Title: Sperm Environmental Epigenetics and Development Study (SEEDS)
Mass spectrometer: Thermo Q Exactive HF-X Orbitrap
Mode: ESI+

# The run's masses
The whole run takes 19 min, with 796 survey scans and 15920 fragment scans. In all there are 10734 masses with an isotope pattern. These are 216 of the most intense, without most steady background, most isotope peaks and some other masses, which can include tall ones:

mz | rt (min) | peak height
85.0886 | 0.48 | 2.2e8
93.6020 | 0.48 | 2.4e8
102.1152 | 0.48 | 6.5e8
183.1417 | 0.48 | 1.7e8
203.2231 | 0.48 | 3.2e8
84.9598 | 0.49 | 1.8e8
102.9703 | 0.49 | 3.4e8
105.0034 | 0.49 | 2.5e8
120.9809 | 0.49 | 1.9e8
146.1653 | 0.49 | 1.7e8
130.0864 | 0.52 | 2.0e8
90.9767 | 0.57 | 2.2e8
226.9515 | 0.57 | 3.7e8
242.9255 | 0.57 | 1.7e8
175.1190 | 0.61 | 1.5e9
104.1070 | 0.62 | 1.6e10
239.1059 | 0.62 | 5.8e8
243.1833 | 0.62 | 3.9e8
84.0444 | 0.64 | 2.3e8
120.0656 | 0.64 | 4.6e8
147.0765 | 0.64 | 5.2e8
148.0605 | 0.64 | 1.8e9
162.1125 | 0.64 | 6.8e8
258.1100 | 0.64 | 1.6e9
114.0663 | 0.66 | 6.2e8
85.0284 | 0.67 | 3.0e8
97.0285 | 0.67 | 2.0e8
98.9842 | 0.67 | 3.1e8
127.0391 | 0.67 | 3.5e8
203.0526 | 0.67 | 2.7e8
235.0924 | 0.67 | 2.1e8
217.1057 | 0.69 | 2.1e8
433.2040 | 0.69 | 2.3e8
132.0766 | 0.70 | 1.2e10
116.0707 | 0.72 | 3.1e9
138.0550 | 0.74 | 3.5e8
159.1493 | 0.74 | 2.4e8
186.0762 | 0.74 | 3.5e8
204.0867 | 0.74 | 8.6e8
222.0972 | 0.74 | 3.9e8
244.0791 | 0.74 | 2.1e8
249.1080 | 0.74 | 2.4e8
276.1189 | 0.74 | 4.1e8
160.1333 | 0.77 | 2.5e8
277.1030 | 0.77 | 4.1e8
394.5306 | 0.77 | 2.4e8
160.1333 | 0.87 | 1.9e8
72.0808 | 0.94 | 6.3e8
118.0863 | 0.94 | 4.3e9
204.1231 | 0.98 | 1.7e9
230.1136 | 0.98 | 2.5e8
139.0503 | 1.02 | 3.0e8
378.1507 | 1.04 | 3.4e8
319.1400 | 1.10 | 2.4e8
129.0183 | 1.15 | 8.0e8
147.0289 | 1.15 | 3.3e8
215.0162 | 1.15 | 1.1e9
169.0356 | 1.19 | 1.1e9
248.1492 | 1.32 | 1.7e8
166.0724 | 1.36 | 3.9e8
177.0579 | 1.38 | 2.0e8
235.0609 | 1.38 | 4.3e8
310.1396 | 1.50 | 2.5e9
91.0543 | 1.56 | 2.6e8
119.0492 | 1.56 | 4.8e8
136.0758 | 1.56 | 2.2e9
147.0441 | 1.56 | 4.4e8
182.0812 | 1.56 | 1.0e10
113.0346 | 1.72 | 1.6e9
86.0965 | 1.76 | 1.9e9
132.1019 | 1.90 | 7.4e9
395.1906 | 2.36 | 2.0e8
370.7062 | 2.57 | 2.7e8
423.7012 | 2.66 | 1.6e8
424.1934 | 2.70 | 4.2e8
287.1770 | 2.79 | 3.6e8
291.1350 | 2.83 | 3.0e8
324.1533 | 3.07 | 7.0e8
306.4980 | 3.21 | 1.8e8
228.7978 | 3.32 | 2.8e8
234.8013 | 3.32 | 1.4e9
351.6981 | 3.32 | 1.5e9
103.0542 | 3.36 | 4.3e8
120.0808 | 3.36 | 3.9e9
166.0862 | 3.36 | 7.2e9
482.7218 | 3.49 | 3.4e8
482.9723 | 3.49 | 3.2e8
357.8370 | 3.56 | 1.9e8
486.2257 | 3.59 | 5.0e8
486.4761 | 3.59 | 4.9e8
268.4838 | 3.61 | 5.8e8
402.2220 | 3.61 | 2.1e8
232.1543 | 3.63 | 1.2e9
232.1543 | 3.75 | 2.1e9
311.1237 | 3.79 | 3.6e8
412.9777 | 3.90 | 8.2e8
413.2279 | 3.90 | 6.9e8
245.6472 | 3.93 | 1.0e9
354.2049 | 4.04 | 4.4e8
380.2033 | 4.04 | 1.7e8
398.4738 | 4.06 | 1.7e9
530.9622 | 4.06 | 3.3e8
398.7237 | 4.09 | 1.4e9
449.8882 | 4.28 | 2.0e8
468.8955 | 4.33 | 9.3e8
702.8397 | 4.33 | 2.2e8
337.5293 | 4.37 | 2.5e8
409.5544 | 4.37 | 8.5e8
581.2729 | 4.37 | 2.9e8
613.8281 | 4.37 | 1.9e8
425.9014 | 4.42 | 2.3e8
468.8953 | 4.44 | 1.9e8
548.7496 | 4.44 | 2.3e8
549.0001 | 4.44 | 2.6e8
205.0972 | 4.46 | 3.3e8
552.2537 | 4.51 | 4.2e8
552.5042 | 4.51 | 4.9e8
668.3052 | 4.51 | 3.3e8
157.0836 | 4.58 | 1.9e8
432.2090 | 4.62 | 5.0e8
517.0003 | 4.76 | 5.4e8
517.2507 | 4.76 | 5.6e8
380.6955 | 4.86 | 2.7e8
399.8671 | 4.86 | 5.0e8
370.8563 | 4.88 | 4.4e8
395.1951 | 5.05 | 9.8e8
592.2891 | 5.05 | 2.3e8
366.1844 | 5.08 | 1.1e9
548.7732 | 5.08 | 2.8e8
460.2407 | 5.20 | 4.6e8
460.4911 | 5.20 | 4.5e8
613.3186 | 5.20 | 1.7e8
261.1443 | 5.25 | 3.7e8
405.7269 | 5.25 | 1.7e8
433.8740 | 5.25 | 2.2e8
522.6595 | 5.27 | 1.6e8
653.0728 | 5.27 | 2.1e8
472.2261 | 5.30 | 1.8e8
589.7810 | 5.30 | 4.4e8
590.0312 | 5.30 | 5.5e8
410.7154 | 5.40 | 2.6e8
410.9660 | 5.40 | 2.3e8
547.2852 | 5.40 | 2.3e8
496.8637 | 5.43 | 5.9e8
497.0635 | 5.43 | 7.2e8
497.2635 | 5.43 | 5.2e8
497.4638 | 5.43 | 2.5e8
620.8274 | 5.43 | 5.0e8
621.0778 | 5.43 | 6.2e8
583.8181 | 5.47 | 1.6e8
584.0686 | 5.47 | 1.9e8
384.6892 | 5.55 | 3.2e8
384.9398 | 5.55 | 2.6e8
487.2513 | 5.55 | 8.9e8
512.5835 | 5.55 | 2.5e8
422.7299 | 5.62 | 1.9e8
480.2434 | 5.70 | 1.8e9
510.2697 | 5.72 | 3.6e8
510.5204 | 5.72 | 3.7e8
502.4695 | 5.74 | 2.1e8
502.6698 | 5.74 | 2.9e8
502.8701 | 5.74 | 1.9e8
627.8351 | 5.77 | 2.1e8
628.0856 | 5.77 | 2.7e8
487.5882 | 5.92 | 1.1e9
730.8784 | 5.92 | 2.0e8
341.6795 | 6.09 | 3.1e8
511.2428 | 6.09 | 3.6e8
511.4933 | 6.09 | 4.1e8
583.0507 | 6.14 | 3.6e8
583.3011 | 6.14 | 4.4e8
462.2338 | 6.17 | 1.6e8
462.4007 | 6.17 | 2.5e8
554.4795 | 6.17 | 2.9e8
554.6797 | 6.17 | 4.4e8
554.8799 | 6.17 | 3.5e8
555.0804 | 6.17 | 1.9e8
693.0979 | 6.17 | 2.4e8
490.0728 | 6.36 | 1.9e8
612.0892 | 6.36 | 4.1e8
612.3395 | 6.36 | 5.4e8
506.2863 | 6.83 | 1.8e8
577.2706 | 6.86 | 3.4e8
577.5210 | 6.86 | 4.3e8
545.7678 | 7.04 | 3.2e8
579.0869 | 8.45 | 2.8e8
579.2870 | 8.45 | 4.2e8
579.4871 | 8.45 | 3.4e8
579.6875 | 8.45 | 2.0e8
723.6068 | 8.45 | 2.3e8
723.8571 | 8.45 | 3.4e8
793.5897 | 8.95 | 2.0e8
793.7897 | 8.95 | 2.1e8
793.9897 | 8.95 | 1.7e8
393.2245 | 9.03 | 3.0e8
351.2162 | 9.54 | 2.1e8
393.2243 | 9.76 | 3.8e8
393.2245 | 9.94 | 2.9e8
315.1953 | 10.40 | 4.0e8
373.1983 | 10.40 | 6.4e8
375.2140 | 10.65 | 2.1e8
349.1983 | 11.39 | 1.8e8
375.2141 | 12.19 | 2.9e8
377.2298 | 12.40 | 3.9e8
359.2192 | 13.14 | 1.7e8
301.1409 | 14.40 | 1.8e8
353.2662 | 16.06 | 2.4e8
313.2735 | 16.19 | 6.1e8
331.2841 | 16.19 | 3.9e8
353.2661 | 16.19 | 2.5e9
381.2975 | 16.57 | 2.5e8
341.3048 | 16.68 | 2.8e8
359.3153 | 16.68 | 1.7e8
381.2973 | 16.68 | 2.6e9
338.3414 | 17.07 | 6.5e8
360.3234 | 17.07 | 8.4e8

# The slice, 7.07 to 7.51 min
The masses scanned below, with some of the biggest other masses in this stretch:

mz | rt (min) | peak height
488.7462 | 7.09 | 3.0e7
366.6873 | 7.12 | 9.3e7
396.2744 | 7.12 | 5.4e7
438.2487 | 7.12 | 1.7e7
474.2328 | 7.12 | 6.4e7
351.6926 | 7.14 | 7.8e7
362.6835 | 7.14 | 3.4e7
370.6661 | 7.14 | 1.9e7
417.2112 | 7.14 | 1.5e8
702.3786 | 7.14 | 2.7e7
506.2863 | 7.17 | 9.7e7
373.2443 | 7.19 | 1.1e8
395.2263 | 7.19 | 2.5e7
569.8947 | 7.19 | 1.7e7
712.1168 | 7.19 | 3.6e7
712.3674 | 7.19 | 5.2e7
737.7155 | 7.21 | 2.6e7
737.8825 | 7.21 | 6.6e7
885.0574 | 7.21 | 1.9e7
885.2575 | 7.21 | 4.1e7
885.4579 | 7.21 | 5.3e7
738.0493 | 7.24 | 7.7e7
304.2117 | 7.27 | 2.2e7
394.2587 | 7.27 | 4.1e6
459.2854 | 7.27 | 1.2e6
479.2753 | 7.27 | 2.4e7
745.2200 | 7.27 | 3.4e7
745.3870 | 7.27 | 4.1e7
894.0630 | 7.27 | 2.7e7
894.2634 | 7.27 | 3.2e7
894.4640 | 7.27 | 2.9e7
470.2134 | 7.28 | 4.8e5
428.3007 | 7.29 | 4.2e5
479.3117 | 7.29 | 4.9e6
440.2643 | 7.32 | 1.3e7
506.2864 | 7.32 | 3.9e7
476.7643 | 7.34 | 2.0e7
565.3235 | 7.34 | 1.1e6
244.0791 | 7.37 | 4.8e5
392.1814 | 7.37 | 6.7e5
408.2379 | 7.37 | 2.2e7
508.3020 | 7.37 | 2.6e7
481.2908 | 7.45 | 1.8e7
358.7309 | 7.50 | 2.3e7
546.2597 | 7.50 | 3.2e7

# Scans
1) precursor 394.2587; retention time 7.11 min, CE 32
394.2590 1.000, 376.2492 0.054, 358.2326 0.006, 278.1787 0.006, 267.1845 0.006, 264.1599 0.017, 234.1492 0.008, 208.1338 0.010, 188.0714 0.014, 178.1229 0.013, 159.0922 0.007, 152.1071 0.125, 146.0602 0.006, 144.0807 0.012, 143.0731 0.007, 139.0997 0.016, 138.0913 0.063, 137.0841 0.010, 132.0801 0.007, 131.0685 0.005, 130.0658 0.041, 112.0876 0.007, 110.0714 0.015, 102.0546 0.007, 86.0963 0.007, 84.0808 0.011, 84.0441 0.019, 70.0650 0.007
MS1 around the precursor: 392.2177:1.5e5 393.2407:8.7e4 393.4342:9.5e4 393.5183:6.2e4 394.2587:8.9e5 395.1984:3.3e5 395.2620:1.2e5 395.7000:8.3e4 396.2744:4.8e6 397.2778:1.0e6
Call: The ion is C22H36NO5+. Estimated probability 0.98.
Assigned peaks:
394.2590 precursor
376.2492 C22H34NO4+ (H2O lost)
264.1599 C15H22NO3+
234.1492 C14H20NO2+
208.1338 C12H18NO2+
188.0714 C11H10NO2+
178.1229 C11H16NO+
152.1071 C9H14NO+
146.0602 C9H8NO+
144.0807 C10H10N+
138.0913 C8H12NO+
132.0801 C9H10N+
130.0658 C9H8N+
102.0546 C4H8NO2+
86.0963 C5H12N+
84.0808 C5H10N+
84.0441 C4H6NO+
70.0650 C4H8N+

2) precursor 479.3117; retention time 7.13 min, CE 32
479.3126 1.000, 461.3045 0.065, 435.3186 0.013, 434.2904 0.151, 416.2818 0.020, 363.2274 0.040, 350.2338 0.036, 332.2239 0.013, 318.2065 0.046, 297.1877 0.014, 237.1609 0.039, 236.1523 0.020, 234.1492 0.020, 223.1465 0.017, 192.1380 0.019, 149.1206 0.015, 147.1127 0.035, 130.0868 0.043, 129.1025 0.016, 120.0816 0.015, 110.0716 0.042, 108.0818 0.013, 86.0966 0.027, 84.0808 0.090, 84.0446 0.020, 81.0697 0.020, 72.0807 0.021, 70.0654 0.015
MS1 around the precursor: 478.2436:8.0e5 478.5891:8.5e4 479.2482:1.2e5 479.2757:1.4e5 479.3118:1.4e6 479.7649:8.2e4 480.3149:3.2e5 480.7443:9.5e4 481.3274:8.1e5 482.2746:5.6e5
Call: The ion is C26H43N2O6+. Estimated probability 0.97. Likely class: Carboxylic acids and derivatives.
Assigned peaks:
479.3126 precursor
434.2904 C25H40NO5+ (CH3NO lost)
363.2274 C20H31N2O4+
350.2338 C20H32NO4+
318.2065 C19H28NO3+
237.1609 C13H21N2O2+
236.1523 C13H20N2O2+•
234.1492 C14H20NO2+
192.1380 C12H18NO+
149.1206 C10H15N+•
147.1127 C6H15N2O2+
130.0868 C6H12NO2+
129.1025 C6H13N2O+
120.0816 C8H10N+
108.0818 C7H10N+
86.0966 C5H12N+
84.0808 C5H10N+
84.0446 C4H6NO+
81.0697 C6H9+
72.0807 C4H10N+
70.0654 C4H8N+

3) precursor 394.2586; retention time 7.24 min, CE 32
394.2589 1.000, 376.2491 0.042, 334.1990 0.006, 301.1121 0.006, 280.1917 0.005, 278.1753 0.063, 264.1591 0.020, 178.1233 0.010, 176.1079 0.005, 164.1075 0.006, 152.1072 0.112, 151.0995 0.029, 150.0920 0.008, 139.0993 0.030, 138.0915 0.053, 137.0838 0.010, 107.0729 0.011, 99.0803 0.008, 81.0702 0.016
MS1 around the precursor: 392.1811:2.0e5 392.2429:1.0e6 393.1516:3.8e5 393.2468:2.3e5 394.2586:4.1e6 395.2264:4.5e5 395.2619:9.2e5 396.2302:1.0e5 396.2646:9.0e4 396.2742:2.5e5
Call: The ion is C22H36NO5+. Estimated probability 0.99.
Assigned peaks:
394.2589 precursor
376.2491 C22H34NO4+ (H2O lost)
280.1917 C16H26NO3+
278.1753 C16H24NO3+
264.1591 C15H22NO3+
178.1233 C11H16NO+
176.1079 C11H14NO+
164.1075 C10H14NO+
152.1072 C9H14NO+
151.0995 C9H13NO+•
150.0920 C9H12NO+
138.0915 C8H12NO+
99.0803 C6H11O+
81.0702 C6H9+

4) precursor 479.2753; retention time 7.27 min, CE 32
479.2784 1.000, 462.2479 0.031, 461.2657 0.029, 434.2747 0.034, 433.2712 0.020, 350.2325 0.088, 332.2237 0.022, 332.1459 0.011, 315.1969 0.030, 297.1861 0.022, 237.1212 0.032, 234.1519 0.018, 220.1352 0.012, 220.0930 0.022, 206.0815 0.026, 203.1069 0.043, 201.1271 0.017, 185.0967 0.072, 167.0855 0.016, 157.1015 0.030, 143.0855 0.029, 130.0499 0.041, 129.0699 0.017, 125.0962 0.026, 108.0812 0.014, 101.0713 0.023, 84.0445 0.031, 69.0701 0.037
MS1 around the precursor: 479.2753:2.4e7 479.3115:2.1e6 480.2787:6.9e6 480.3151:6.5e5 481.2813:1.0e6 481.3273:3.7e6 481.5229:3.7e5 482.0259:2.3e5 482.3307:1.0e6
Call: Best ion formula, uncertain: C25H39N2O7+. Estimated probability 0.81.
Assigned peaks:
479.2784 precursor
462.2479 C25H36NO7+ (NH3 lost)
461.2657 C25H37N2O6+ (H2O lost)
433.2712 C24H37N2O5+ (CH2O2 lost)
350.2325 C20H32NO4+
315.1969 C20H27O3+
297.1861 C20H25O2+
206.0815 C11H12NO3+
203.1069 C13H15O2+
201.1271 C14H17O+
185.0967 C13H13O+
167.0855 C13H11+
157.1015 C12H13+
143.0855 C11H11+
130.0499 C5H8NO3+
129.0699 C10H9+
125.0962 C8H13O+
108.0812 C7H10N+
101.0713 C4H9N2O+
84.0445 C4H6NO+
69.0701 C5H9+

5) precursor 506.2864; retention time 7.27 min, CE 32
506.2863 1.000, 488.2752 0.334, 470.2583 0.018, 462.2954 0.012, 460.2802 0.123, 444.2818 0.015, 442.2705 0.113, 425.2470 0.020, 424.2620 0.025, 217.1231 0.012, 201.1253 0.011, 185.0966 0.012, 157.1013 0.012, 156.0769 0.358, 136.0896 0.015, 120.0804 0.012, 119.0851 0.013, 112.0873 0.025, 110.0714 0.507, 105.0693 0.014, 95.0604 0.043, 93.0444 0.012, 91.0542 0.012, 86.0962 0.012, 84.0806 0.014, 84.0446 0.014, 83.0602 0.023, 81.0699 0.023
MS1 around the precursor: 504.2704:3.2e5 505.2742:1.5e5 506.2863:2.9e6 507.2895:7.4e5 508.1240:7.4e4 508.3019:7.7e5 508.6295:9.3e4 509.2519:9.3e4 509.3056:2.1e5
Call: Ion C26H40N3O7+, likely [M+H]+ of C26H39N3O7; structure open. Estimated probability 0.79.
Assigned peaks:
506.2863 precursor
488.2752 C26H38N3O6+ (H2O lost)
460.2802 C25H38N3O5+ (CH2O2 lost)
442.2705 C25H36N3O4+ (CH2O2 + H2O lost)
156.0769 C6H10N3O2+
112.0873 C5H10N3+
110.0714 C5H8N3+
95.0604 C5H7N2+
83.0602 C4H7N2+
81.0699 C6H9+

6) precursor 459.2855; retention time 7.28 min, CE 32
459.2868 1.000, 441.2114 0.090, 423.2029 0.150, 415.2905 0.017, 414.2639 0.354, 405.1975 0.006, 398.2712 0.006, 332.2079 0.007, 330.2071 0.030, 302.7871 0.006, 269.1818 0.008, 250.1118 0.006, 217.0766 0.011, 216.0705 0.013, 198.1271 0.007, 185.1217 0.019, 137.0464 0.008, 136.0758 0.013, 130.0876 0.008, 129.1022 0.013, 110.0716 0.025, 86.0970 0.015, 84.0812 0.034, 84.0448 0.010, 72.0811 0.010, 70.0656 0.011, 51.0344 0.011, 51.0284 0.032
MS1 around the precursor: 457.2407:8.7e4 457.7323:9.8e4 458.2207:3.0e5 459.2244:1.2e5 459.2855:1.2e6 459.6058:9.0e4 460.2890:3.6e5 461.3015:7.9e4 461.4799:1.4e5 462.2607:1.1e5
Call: Mass differences fit CH3NO to 414.2639. By mass alone: 110.0716 C5H8N3+, 84.0812 C5H10N+.

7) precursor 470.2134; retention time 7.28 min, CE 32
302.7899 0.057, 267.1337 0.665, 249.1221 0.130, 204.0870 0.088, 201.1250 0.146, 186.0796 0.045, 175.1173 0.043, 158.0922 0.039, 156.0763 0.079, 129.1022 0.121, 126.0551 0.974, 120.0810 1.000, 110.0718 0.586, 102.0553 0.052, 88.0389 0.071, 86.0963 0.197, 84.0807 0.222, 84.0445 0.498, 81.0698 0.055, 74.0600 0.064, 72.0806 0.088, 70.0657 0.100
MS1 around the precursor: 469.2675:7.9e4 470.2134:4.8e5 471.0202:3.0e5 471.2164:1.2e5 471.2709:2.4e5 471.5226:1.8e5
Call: Ion C21H32N3O9+, likely [M+H]+ of C21H31N3O9; structure open. Estimated probability 0.99.
Ranked candidates for C21H31N3O9 [M+H]+:
CC(=O)NC1C(OC(C)C(NC(=O)C(N)Cc2ccccc2)C(=O)O)OC(CO)C(O)C1O (in silico): 0.11
CC(=O)NC1C(OC(C)C(N)C(=O)NC(Cc2ccccc2)C(=O)O)OC(CO)C(O)C1O (in silico): 0.03
not listed: 0.86
Assigned peaks:
267.1337 C13H19N2O4+
204.0870 C8H14NO5+
156.0763 C6H10N3O2+
129.1022 C6H13N2O+
126.0551 C6H8NO2+
120.0810 C8H10N+
110.0718 C5H8N3+
102.0553 C4H8NO2+
88.0389 C3H6NO2+
86.0963 C5H12N+
84.0807 C5H10N+
84.0445 C4H6NO+
81.0698 C6H9+
74.0600 C3H8NO+
72.0806 C4H10N+
70.0657 C4H8N+

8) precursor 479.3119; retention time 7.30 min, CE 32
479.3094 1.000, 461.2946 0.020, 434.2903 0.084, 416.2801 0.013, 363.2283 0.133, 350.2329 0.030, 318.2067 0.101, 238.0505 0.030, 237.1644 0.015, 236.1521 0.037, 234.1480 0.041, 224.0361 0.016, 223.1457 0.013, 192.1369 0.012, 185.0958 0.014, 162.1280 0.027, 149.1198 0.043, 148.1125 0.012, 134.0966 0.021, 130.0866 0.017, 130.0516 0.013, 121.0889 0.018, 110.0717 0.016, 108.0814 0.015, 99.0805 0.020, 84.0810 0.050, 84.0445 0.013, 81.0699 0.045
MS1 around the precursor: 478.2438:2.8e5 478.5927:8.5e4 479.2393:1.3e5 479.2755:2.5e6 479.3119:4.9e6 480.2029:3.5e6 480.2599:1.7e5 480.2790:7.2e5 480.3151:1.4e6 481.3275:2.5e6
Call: The ion is C26H43N2O6+. Estimated probability 0.93.
Assigned peaks:
479.3094 precursor
434.2903 C25H40NO5+ (CH3NO lost)
416.2801 C25H38NO4+ (CH5NO2 lost)
363.2283 C20H31N2O4+
350.2329 C20H32NO4+
318.2067 C19H28NO3+
238.0505 C14H8NO3+
237.1644 C18H21+
236.1521 C13H20N2O2+•
185.0958 C13H13O+
162.1280 C11H16N+
149.1198 C10H15N+•
148.1125 C10H14N+
134.0966 C9H12N+
130.0866 C6H12NO2+
121.0889 C8H11N+•
108.0814 C7H10N+
99.0805 C6H11O+
84.0810 C5H10N+
84.0445 C4H6NO+
81.0699 C6H9+

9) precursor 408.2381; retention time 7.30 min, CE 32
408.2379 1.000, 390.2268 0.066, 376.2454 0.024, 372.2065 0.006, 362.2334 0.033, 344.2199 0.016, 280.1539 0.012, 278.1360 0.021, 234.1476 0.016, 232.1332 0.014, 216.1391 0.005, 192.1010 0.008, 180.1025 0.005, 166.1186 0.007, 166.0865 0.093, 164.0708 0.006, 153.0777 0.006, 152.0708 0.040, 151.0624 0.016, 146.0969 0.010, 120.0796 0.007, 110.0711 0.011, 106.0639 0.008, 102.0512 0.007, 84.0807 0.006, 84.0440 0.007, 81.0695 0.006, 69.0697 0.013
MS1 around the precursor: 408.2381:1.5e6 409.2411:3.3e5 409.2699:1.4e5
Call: Ion C22H34NO6+, likely [M+H]+ of C22H33NO6; structure open. Estimated probability 0.84.
Assigned peaks:
408.2379 precursor
390.2268 C22H32NO5+ (H2O lost)
362.2334 C21H32NO4+ (CH2O2 lost)
280.1539 C15H22NO4+
232.1332 C14H18NO2+
216.1391 C14H18NO+
180.1025 C10H14NO2+
166.0865 C9H12NO2+
164.0708 C9H10NO2+
152.0708 C8H10NO2+
151.0624 C8H9NO2+•
146.0969 C10H12N+
84.0807 C5H10N+
84.0440 C4H6NO+
81.0695 C6H9+
69.0697 C5H9+

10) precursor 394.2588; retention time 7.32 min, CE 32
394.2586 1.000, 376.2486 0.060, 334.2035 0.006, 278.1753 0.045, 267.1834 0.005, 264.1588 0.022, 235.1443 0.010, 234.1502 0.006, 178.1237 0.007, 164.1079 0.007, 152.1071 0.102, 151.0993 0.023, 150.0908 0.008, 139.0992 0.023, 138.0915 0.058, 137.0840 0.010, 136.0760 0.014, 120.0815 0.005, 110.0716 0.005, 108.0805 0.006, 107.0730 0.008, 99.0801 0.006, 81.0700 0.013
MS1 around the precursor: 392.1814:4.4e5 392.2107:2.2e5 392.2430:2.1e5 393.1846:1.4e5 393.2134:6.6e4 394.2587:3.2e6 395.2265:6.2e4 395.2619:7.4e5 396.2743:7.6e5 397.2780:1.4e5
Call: The ion is C22H36NO5+. Estimated probability 0.99.
Assigned peaks:
394.2586 precursor
376.2486 C22H34NO4+ (H2O lost)
278.1753 C16H24NO3+
264.1588 C15H22NO3+
178.1237 C11H16NO+
164.1079 C10H14NO+
152.1071 C9H14NO+
151.0993 C9H13NO+•
150.0908 C9H12NO+
138.0915 C8H12NO+
136.0760 C8H10NO+
120.0815 C8H10N+
108.0805 C7H10N+
99.0801 C6H11O+
81.0700 C6H9+

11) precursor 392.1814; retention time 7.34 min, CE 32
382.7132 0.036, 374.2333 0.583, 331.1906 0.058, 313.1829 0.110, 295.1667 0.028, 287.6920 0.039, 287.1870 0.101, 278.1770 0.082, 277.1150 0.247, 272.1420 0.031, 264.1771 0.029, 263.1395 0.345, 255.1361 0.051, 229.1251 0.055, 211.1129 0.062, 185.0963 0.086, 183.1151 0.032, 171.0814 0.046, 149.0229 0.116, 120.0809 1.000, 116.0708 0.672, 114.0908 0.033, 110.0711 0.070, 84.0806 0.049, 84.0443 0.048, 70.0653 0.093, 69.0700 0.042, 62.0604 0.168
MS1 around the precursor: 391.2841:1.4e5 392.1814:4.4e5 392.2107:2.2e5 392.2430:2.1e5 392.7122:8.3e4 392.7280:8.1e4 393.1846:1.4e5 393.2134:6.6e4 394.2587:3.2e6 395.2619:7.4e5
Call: Ion C19H26N3O6+, likely [M+H]+ of C19H25N3O6; structure open. Estimated probability 0.93.
Ranked candidates for C19H25N3O6 [M+H]+:
NC(CCC(=O)NC(Cc1ccccc1)C(=O)N1CCCC1C(=O)O)C(=O)O (in silico): 0.20
not listed: 0.80
Assigned peaks:
263.1395 C14H19N2O3+
211.1129 C15H15O+
185.0963 C13H13O+
171.0814 C12H11O+
149.0229 C8H5O3+
120.0809 C8H10N+
116.0708 C5H10NO2+
110.0711 C5H8N3+
84.0806 C5H10N+
84.0443 C4H6NO+
70.0653 C4H8N+
69.0700 C5H9+
62.0604 C2H8NO+

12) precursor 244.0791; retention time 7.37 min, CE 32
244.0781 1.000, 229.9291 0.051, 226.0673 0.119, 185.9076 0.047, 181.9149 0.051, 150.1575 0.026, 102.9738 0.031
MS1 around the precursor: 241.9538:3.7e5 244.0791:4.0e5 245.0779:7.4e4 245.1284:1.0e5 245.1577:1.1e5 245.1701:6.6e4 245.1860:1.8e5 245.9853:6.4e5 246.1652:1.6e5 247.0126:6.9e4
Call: Best ion formula, uncertain: C8H15NNaO6+.

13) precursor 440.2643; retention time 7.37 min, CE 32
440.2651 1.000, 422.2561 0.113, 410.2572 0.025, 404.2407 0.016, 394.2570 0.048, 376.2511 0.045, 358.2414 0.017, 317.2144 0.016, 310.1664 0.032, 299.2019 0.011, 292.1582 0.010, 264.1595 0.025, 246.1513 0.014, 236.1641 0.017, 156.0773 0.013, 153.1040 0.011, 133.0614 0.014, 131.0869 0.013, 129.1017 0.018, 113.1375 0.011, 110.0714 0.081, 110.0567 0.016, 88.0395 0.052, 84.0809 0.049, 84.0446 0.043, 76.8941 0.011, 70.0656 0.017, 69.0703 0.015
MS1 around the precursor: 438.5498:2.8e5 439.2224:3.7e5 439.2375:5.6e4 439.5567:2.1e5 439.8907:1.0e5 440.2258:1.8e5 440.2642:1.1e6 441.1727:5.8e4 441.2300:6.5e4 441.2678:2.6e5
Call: The ion is C23H38NO7+. A better scan would help confirm this.

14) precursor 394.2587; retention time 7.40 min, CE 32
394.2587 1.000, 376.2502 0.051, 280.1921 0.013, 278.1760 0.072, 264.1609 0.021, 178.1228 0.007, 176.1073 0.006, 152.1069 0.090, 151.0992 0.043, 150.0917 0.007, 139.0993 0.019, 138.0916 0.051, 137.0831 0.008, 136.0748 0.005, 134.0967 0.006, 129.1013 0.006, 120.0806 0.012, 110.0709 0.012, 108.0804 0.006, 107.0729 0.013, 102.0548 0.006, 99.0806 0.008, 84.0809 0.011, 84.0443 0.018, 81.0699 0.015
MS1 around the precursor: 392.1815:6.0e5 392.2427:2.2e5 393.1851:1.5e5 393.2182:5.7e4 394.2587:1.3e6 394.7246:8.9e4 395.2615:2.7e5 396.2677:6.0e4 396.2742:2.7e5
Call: The ion is C22H36NO5+. Estimated probability 0.99.
Assigned peaks:
394.2587 precursor
278.1760 C16H24NO3+
178.1228 C11H16NO+
176.1073 C11H14NO+
152.1069 C9H14NO+
151.0992 C9H13NO+•
150.0917 C9H12NO+
138.0916 C8H12NO+
136.0748 C8H10NO+
134.0967 C9H12N+
120.0806 C8H10N+
108.0804 C7H10N+
107.0729 C7H9N+•
102.0548 C4H8NO2+
99.0806 C6H11O+
84.0809 C5H10N+
84.0443 C4H6NO+
81.0699 C6H9+

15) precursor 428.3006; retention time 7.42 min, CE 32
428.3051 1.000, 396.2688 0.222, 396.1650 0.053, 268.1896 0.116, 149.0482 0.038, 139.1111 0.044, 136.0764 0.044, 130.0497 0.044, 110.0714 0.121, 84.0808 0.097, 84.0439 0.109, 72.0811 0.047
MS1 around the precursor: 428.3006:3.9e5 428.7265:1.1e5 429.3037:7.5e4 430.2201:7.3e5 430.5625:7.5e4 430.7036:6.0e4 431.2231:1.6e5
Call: By mass alone: 130.0497 C5H8NO3+, 110.0714 C5H8N3+, 84.0808 C5H10N+, 72.0811 C4H10N+. Possible markers: 110.0714 (histidine immonium), 84.0808 (lysine or pipecolate immonium).

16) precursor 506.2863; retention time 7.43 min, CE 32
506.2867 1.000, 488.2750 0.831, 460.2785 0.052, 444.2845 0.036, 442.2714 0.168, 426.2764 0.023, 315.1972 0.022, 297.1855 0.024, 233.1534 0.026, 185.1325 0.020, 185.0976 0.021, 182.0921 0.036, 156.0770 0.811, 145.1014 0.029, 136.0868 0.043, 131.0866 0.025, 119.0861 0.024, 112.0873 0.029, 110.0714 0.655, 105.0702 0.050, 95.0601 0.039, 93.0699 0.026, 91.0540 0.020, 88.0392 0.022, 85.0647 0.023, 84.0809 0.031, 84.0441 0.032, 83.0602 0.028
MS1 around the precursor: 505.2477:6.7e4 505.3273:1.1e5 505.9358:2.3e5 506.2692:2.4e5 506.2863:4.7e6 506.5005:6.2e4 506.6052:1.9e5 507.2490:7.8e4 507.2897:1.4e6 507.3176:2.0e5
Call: Ion C26H40N3O7+, likely [M+H]+ of C26H39N3O7; structure open. Estimated probability 0.79.
Assigned peaks:
506.2867 precursor
488.2750 C26H38N3O6+ (H2O lost)
444.2845 C25H38N3O4+ (CH2O3 lost)
442.2714 C25H36N3O4+ (CH2O2 + H2O lost)
182.0921 C8H12N3O2+
156.0770 C6H10N3O2+
136.0868 C7H10N3+
110.0714 C5H8N3+
105.0702 C8H9+
95.0601 C5H7N2+

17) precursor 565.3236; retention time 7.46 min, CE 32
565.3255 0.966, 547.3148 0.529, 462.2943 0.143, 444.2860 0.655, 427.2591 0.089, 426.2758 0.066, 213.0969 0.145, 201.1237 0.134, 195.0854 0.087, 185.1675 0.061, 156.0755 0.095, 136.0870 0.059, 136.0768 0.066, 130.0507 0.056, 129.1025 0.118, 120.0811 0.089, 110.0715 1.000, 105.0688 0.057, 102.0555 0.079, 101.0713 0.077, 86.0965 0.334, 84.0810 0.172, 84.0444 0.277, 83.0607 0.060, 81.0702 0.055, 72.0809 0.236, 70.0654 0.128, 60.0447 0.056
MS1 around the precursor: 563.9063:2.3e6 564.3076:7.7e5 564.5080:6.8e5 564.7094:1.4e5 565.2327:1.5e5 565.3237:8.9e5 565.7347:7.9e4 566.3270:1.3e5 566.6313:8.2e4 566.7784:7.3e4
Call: Mass differences fit H2O to 547.3148. Tentative formulas, best first: C28H45N4O8+, score 0.81. Top candidate: [M+H]+ of C28H44N4O8. Under C28H45N4O8+: assigned ions: 547.3148 C28H43N4O7+, 444.2860 C25H38N3O4+, 427.2591 C25H35N2O4+, 426.2758 C25H36N3O3+, 213.0969 C7H17O7+, 201.1237 C9H17N2O3+, 136.0870 C7H10N3+, 136.0768 C8H10NO+, 130.0507 C5H8NO3+, 129.1025 C6H13N2O+, 120.0811 C8H10N+, 110.0715 C5H8N3+, 102.0555 C4H8NO2+, 101.0713 C4H9N2O+, 86.0965 C5H12N+, 84.0810 C5H10N+, 84.0444 C4H6NO+, 83.0607 C4H7N2+, 81.0702 C6H9+, 72.0809 C4H10N+, 70.0654 C4H8N+, 60.0447 C2H6NO+.

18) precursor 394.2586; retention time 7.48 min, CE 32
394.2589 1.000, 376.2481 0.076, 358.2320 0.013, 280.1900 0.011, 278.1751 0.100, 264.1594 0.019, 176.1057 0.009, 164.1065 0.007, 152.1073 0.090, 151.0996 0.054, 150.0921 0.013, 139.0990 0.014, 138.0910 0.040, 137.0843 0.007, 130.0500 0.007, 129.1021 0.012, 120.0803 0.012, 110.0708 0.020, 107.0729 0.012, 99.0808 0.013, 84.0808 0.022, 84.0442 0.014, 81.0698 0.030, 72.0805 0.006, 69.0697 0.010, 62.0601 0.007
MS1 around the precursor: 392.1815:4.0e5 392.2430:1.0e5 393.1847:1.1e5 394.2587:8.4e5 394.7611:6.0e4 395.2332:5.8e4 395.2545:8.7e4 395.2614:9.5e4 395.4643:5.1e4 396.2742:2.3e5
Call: The ion is C22H36NO5+. Estimated probability 0.99.
Assigned peaks:
394.2589 precursor
376.2481 C22H34NO4+ (H2O lost)
280.1900 C16H26NO3+
278.1751 C16H24NO3+
264.1594 C15H22NO3+
164.1065 C10H14NO+
152.1073 C9H14NO+
151.0996 C9H13NO+•
150.0921 C9H12NO+
138.0910 C8H12NO+
130.0500 C5H8NO3+
120.0803 C8H10N+
107.0729 C7H9N+•
99.0808 C6H11O+
84.0808 C5H10N+
84.0442 C4H6NO+
81.0698 C6H9+
72.0805 C4H10N+
69.0697 C5H9+
62.0601 C2H8NO+

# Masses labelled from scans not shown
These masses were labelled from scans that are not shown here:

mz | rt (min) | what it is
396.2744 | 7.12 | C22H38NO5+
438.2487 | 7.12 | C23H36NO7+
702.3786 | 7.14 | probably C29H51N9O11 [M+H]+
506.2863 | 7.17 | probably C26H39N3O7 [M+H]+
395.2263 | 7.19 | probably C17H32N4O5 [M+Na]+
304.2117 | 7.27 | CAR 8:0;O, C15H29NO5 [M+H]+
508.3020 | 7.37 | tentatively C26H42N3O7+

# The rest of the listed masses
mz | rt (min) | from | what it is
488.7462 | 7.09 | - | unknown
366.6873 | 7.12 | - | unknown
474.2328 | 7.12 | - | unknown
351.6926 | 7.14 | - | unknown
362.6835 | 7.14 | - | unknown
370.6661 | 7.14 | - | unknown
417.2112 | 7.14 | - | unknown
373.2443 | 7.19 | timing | probably [M+H]+ of the molecule that gives 395.2263 (C17H32N4O5)
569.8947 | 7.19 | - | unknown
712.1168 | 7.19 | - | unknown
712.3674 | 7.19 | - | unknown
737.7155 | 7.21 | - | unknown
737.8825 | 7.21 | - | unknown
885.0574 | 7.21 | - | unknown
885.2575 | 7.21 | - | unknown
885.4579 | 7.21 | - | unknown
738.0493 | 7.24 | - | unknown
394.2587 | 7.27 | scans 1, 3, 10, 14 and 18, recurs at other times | C22H36NO5+ (perhaps background, or a peak's tail)
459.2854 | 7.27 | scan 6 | unknown
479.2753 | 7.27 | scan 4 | tentatively C25H39N2O7+
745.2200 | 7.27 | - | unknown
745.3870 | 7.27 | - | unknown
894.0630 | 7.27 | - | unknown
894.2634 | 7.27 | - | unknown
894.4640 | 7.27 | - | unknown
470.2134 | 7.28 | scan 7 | probably C21H31N3O9 [M+H]+
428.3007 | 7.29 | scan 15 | unknown
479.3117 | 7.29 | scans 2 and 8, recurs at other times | C26H43N2O6+ (perhaps background, or a peak's tail)
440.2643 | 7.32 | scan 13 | probably C23H38NO7+
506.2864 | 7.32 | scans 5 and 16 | probably C26H39N3O7 [M+H]+
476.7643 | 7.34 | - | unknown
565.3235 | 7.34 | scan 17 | unknown
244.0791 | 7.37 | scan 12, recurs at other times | tentatively C8H15NNaO6+ (perhaps background, or a peak's tail)
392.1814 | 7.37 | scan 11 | probably C19H25N3O6 [M+H]+
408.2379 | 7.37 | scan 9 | probably C22H33NO6 [M+H]+
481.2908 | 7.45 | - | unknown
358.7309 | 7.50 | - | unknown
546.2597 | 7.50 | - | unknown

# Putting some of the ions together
- At 7.19 min, 2 masses probably come from one molecule, C17H32N4O5: 395.2263 [M+Na]+ and 373.2443 [M+H]+.